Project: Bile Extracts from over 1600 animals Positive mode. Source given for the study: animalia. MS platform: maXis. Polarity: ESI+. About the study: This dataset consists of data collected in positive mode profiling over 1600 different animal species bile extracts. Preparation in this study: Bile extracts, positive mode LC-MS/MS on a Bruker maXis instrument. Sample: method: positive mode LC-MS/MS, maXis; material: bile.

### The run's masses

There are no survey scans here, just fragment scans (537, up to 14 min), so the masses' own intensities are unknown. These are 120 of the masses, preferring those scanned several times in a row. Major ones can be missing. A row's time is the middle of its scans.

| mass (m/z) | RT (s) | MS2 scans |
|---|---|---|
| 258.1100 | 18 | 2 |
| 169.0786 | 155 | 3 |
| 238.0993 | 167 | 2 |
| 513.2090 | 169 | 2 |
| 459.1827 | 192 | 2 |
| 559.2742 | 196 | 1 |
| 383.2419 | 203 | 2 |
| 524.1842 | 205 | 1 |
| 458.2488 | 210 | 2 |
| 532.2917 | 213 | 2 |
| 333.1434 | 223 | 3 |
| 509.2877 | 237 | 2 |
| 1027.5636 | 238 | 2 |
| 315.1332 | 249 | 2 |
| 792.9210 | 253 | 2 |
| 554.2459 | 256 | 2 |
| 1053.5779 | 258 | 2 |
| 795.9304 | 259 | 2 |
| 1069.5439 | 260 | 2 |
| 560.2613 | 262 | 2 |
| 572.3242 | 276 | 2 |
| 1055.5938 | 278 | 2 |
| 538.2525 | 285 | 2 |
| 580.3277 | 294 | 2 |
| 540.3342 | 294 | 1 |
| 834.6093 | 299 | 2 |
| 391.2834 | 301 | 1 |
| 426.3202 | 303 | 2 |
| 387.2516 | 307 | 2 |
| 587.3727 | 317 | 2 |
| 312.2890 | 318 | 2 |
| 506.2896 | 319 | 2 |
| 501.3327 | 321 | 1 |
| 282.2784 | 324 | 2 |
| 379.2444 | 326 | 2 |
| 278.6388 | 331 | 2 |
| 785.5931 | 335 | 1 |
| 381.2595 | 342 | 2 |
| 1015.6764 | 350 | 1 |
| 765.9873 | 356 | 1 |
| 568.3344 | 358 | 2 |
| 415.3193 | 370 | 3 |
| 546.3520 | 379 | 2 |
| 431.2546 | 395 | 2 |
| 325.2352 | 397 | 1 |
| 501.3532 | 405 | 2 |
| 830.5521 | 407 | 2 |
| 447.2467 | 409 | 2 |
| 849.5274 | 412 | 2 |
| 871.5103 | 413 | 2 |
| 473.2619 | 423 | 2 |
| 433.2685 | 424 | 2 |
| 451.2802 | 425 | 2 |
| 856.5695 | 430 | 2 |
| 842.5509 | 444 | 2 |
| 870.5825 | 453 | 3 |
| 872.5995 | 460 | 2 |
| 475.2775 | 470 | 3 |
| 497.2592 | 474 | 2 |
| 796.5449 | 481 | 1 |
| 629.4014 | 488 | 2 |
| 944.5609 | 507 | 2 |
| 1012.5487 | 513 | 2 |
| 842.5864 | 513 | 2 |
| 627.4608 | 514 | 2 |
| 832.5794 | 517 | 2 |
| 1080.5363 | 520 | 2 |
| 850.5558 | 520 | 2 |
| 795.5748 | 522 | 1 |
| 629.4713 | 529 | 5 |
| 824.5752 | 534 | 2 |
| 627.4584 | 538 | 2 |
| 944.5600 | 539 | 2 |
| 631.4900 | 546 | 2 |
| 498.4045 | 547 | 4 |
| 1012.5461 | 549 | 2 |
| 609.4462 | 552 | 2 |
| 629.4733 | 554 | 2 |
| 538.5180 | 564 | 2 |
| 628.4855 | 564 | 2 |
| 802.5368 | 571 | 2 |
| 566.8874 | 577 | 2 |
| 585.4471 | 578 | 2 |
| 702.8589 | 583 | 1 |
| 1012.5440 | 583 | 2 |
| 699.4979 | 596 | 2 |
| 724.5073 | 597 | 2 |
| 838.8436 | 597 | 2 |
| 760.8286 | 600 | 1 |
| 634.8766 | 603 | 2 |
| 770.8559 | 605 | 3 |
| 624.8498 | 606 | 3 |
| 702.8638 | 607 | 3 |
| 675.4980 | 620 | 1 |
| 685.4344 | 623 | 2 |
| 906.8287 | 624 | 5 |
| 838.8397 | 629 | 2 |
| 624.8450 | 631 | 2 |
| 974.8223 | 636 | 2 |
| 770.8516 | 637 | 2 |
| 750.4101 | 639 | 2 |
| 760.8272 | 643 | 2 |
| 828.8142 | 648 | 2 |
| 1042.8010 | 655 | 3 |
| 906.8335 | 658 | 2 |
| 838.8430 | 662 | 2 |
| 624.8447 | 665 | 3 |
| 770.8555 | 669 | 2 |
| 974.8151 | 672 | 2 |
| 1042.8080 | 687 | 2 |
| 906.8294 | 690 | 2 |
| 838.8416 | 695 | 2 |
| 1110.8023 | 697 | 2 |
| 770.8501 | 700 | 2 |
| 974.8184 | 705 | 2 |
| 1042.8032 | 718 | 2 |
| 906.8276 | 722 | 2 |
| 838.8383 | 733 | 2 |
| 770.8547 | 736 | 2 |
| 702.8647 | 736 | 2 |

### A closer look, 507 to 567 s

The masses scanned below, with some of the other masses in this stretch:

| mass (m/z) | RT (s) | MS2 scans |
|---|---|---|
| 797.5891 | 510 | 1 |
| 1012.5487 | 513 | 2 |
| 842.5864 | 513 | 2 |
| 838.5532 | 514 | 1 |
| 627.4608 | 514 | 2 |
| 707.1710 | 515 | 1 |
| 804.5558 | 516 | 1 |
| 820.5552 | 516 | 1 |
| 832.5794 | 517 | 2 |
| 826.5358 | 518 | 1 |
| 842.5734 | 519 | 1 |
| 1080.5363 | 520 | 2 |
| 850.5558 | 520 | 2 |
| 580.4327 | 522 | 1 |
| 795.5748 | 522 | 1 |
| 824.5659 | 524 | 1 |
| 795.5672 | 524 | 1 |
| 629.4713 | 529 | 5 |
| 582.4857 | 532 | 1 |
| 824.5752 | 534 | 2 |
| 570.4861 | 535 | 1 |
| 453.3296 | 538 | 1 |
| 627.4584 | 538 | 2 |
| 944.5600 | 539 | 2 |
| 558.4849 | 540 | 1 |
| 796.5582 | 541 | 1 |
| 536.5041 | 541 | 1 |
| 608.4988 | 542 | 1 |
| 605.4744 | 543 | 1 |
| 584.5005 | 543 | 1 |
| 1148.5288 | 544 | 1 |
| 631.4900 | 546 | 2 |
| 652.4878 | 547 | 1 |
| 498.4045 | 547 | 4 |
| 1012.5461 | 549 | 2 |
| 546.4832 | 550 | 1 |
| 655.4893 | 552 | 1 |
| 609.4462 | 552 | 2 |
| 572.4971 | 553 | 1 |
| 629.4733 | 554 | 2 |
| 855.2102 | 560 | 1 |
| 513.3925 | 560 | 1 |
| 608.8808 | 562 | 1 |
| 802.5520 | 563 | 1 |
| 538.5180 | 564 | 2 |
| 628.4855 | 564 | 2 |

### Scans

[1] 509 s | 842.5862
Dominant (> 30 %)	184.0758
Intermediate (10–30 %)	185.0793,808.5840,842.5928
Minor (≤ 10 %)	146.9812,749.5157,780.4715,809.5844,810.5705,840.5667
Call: Probably PC 38:4;O2, C46H84NO10P, as [M+H]+. Estimated probability 0.76.
Assigned peaks:
- 842.5928 = C46H85NO10P+ (precursor)
- 810.5705 = C45H81NO9P+

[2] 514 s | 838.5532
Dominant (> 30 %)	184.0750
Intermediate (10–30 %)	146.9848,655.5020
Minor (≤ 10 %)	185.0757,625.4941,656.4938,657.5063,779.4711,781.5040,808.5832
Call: Tentative composition C46H81NO10P+. Estimated probability 0.78. Class: Glycerophospholipids.
Assigned peaks:
- 781.5040 = C43H74O10P+
- 146.9848 = C4H4O4P+

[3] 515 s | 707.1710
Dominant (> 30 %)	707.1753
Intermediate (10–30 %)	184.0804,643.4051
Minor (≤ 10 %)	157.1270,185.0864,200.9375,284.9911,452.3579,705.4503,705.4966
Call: Reads as siloxane background ion. This scan alone may not settle the call. Estimated probability 0.93.

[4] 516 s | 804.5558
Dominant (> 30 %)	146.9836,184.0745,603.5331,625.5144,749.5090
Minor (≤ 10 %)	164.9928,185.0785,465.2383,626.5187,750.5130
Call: Tentative composition C44H80NNaO8P+. Estimated probability 0.68.
Assigned peaks:
- 164.9928 = C2H7NaO5P+

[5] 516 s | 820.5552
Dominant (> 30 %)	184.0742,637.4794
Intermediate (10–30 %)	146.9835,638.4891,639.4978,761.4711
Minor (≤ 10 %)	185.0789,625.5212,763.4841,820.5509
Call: A weak lead: PC 38:7;O, C46H78NO9P, [M+H]+. This scan alone may not settle the call. Estimated probability 0.64.
Assigned peaks:
- 820.5509 = C46H79NO9P+ (precursor)
- 761.4711 = C43H70O9P+
- 184.0742 = C5H15NO4P+
- 146.9835 = C4H4O4P+

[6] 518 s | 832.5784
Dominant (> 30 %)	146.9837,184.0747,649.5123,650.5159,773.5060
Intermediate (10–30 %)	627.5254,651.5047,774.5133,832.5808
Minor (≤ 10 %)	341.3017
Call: Tentative composition C46H84NNaO8P+. Estimated probability 0.61.
Assigned peaks:
- 832.5808 = C46H84NNaO8P+ (precursor)
- 774.5133 = C42H74NNaO8P+
- 773.5060 = C43H75NaO8P+

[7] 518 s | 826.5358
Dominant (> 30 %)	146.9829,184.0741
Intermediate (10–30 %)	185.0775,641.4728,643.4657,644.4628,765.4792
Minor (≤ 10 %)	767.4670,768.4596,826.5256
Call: A weak lead: PC 40:9;O, C48H78NO9P, [M+H-H2O]+. This scan alone may not settle the call. Estimated probability 0.64.
Assigned peaks:
- 768.4596 = C44H67NO8P+
- 767.4670 = C45H68O8P+
- 184.0741 = C5H15NO4P+

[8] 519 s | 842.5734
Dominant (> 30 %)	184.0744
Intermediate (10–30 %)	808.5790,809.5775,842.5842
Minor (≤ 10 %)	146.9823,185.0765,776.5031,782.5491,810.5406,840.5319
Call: Tentative composition C47H82NNaO8P+. This scan alone may not settle the call. Estimated probability 0.69.
Assigned peaks:
- 810.5406 = C46H78NNaO7P+
- 782.5491 = C45H78NNaO6P+
- 146.9823 = C2H5NaO4P+

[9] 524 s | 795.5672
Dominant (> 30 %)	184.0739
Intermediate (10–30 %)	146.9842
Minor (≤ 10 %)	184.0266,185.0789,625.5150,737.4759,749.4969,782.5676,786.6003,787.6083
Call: A weak lead: SM 38:2;O2, C43H85N2O6P, [M+K]+. Estimated probability 0.55.

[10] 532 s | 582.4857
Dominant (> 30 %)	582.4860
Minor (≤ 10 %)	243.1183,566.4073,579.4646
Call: Tentative composition C38H64NO3+. This scan alone may not settle the call.

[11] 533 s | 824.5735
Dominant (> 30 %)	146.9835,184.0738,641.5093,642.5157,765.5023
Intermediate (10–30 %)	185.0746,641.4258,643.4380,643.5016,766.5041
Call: Tentative composition C44H84NNaO9P+. Estimated probability 0.54.
Assigned peaks:
- 766.5041 = C40H74NNaO9P+
- 765.5023 = C41H75NaO9P+
- 641.4258 = C35H62O8P+

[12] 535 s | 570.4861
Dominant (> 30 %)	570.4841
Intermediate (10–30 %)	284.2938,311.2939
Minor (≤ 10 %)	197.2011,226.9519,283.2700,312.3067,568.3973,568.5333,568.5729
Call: Tentative composition C35H65NNaO3+. This ion alone may not settle the call.

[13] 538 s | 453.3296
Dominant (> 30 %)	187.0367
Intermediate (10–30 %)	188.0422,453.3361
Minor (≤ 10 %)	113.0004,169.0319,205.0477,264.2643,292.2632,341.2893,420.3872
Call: Tentative composition C28H46NaO3+. Estimated probability 0.58.
Ranked candidates for C28H46O3 [M+Na]+:
- Cc1c(O)cc2c(c1C=O)OC(C)(CCCC(C)CCCC(C)CCCC(C)C)CC2: 11%
- Cc1cc(O)c(C=O)c2c1OC(C)(CCCC(C)CCCC(C)CCCC(C)C)CC2: 10%
- CC(=O)c1c(O)ccc2c1OC(C)(CCCC(C)CCCC(C)CCCC(C)C)CC2: 6%
- CC(=O)c1cc2c(cc1O)OC(C)(CCCC(C)CCCC(C)CCCC(C)C)CC2: 4%
- not listed: 69%
Assigned peaks:
- 453.3361 = C28H46NaO3+ (precursor)
- 187.0367 = C9H8NaO3+

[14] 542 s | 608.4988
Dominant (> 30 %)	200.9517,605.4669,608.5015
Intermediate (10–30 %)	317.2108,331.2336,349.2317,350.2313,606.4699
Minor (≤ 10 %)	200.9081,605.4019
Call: Reads as inorganic or metal-containing ion. This scan alone may not settle the call. Estimated probability 0.77.

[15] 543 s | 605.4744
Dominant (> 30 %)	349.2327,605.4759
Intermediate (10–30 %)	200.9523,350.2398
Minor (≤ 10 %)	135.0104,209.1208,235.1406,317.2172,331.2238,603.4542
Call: Tentative composition C37H65O6+. This scan alone may not settle the call.

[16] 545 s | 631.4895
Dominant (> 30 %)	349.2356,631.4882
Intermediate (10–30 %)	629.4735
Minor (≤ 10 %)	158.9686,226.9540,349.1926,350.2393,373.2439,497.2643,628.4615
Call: Composition C37H68NaO6+; not identified further. This scan alone may not settle the call.

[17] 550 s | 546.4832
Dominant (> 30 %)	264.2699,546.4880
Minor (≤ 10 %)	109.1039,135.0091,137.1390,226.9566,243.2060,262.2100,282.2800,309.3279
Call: A weak lead: Cer 33:1;O2, C33H65NO3, [M+Na]+. This scan alone may not settle the call. Estimated probability 0.67.
Assigned peaks:
- 546.4880 = C33H65NNaO3+ (precursor)
- 282.2800 = C18H36NO+

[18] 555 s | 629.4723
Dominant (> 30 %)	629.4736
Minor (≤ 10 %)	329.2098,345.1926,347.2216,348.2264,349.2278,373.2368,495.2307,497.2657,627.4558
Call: Tentative composition C37H66NaO6+. This scan alone may not settle the call.

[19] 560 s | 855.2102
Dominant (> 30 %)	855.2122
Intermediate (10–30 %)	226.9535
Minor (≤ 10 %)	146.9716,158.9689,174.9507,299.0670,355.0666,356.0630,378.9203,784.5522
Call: Tentative composition C42H40NaO18+. This scan alone may not settle the call.

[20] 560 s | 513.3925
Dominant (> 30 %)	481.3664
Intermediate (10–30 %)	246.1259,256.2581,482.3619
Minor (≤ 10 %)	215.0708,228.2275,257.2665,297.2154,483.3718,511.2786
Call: Tentative composition C28H53N2O6+. This scan alone may not settle the call. Estimated probability 0.61.
Assigned peaks:
- 481.3664 = C27H49N2O5+
- 297.2154 = C16H29N2O3+
- 215.0708 = C13H11O3+

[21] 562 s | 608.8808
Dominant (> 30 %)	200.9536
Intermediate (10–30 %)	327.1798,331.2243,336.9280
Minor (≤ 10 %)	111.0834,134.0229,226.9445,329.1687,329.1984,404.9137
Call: Reads as inorganic or metal-containing ion. This scan alone may not settle the call. Estimated probability 0.78.

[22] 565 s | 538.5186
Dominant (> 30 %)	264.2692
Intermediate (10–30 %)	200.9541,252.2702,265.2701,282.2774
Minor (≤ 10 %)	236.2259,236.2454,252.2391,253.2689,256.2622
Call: Lipid: Cer 18:1;O2/16:0 (C34H67NO3, [M+H]+).
Assigned peaks:
- 282.2774 = C18H36NO+
- 264.2692 = C18H34N+
- 256.2622 = C16H34NO+
- 252.2702 = C17H34N+

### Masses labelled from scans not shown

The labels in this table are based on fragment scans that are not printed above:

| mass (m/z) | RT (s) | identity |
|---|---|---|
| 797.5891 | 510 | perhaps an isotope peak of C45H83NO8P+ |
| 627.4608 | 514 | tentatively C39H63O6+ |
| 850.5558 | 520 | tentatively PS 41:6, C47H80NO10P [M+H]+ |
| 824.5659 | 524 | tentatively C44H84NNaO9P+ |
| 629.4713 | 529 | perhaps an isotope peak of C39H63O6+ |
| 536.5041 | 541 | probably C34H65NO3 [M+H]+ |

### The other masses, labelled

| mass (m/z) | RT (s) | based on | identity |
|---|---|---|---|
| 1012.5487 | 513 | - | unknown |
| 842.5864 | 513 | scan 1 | likely PC 38:4;O2, C46H84NO10P [M+H]+ |
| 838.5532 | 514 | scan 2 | tentatively C46H81NO10P+ |
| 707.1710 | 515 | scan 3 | probably a siloxane background ion |
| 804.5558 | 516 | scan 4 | tentatively C44H80NNaO8P+ |
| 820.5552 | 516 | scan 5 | tentatively PC 38:7;O, C46H78NO9P [M+H]+ |
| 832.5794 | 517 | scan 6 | tentatively C46H84NNaO8P+ |
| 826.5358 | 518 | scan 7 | tentatively PC 40:9;O, C48H78NO9P [M+H-H2O]+ |
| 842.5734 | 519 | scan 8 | tentatively C47H82NNaO8P+ |
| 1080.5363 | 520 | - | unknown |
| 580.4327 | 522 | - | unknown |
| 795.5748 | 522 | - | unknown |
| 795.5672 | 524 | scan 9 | tentatively SM 38:2;O2, C43H85N2O6P [M+K]+ |
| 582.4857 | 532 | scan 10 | tentatively C38H64NO3+ |
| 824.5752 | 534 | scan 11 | tentatively C44H84NNaO9P+ |
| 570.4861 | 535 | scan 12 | tentatively C35H65NNaO3+ |
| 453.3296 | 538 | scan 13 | tentatively C28H46NaO3+ |
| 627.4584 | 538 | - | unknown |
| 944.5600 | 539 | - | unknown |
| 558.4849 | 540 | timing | probably [M+Na]+ of the molecule that gives 536.5041 (C34H65NO3) |
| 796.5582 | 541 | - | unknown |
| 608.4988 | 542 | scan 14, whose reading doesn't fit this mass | unknown |
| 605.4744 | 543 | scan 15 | tentatively C37H65O6+ |
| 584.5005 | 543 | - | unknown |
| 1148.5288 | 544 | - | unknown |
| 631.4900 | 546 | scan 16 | probably C37H68NaO6+ |
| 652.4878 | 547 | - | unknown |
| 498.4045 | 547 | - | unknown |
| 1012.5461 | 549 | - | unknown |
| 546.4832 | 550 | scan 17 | tentatively Cer 33:1;O2, C33H65NO3 [M+Na]+ |
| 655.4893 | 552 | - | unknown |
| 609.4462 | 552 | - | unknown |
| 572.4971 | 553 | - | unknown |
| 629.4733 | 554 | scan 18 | tentatively C37H66NaO6+ |
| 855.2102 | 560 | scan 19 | tentatively C42H40NaO18+ |
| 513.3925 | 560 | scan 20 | tentatively C28H53N2O6+ |
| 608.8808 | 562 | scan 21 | probably an inorganic or metal-containing ion |
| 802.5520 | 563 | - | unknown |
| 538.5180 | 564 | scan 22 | Cer 18:1;O2/16:0, C34H67NO3 [M+H]+ |
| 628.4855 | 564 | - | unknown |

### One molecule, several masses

- At 541 s, 2 masses probably come from one molecule, C34H65NO3: 536.5041 [M+H]+ and 558.4849 [M+Na]+.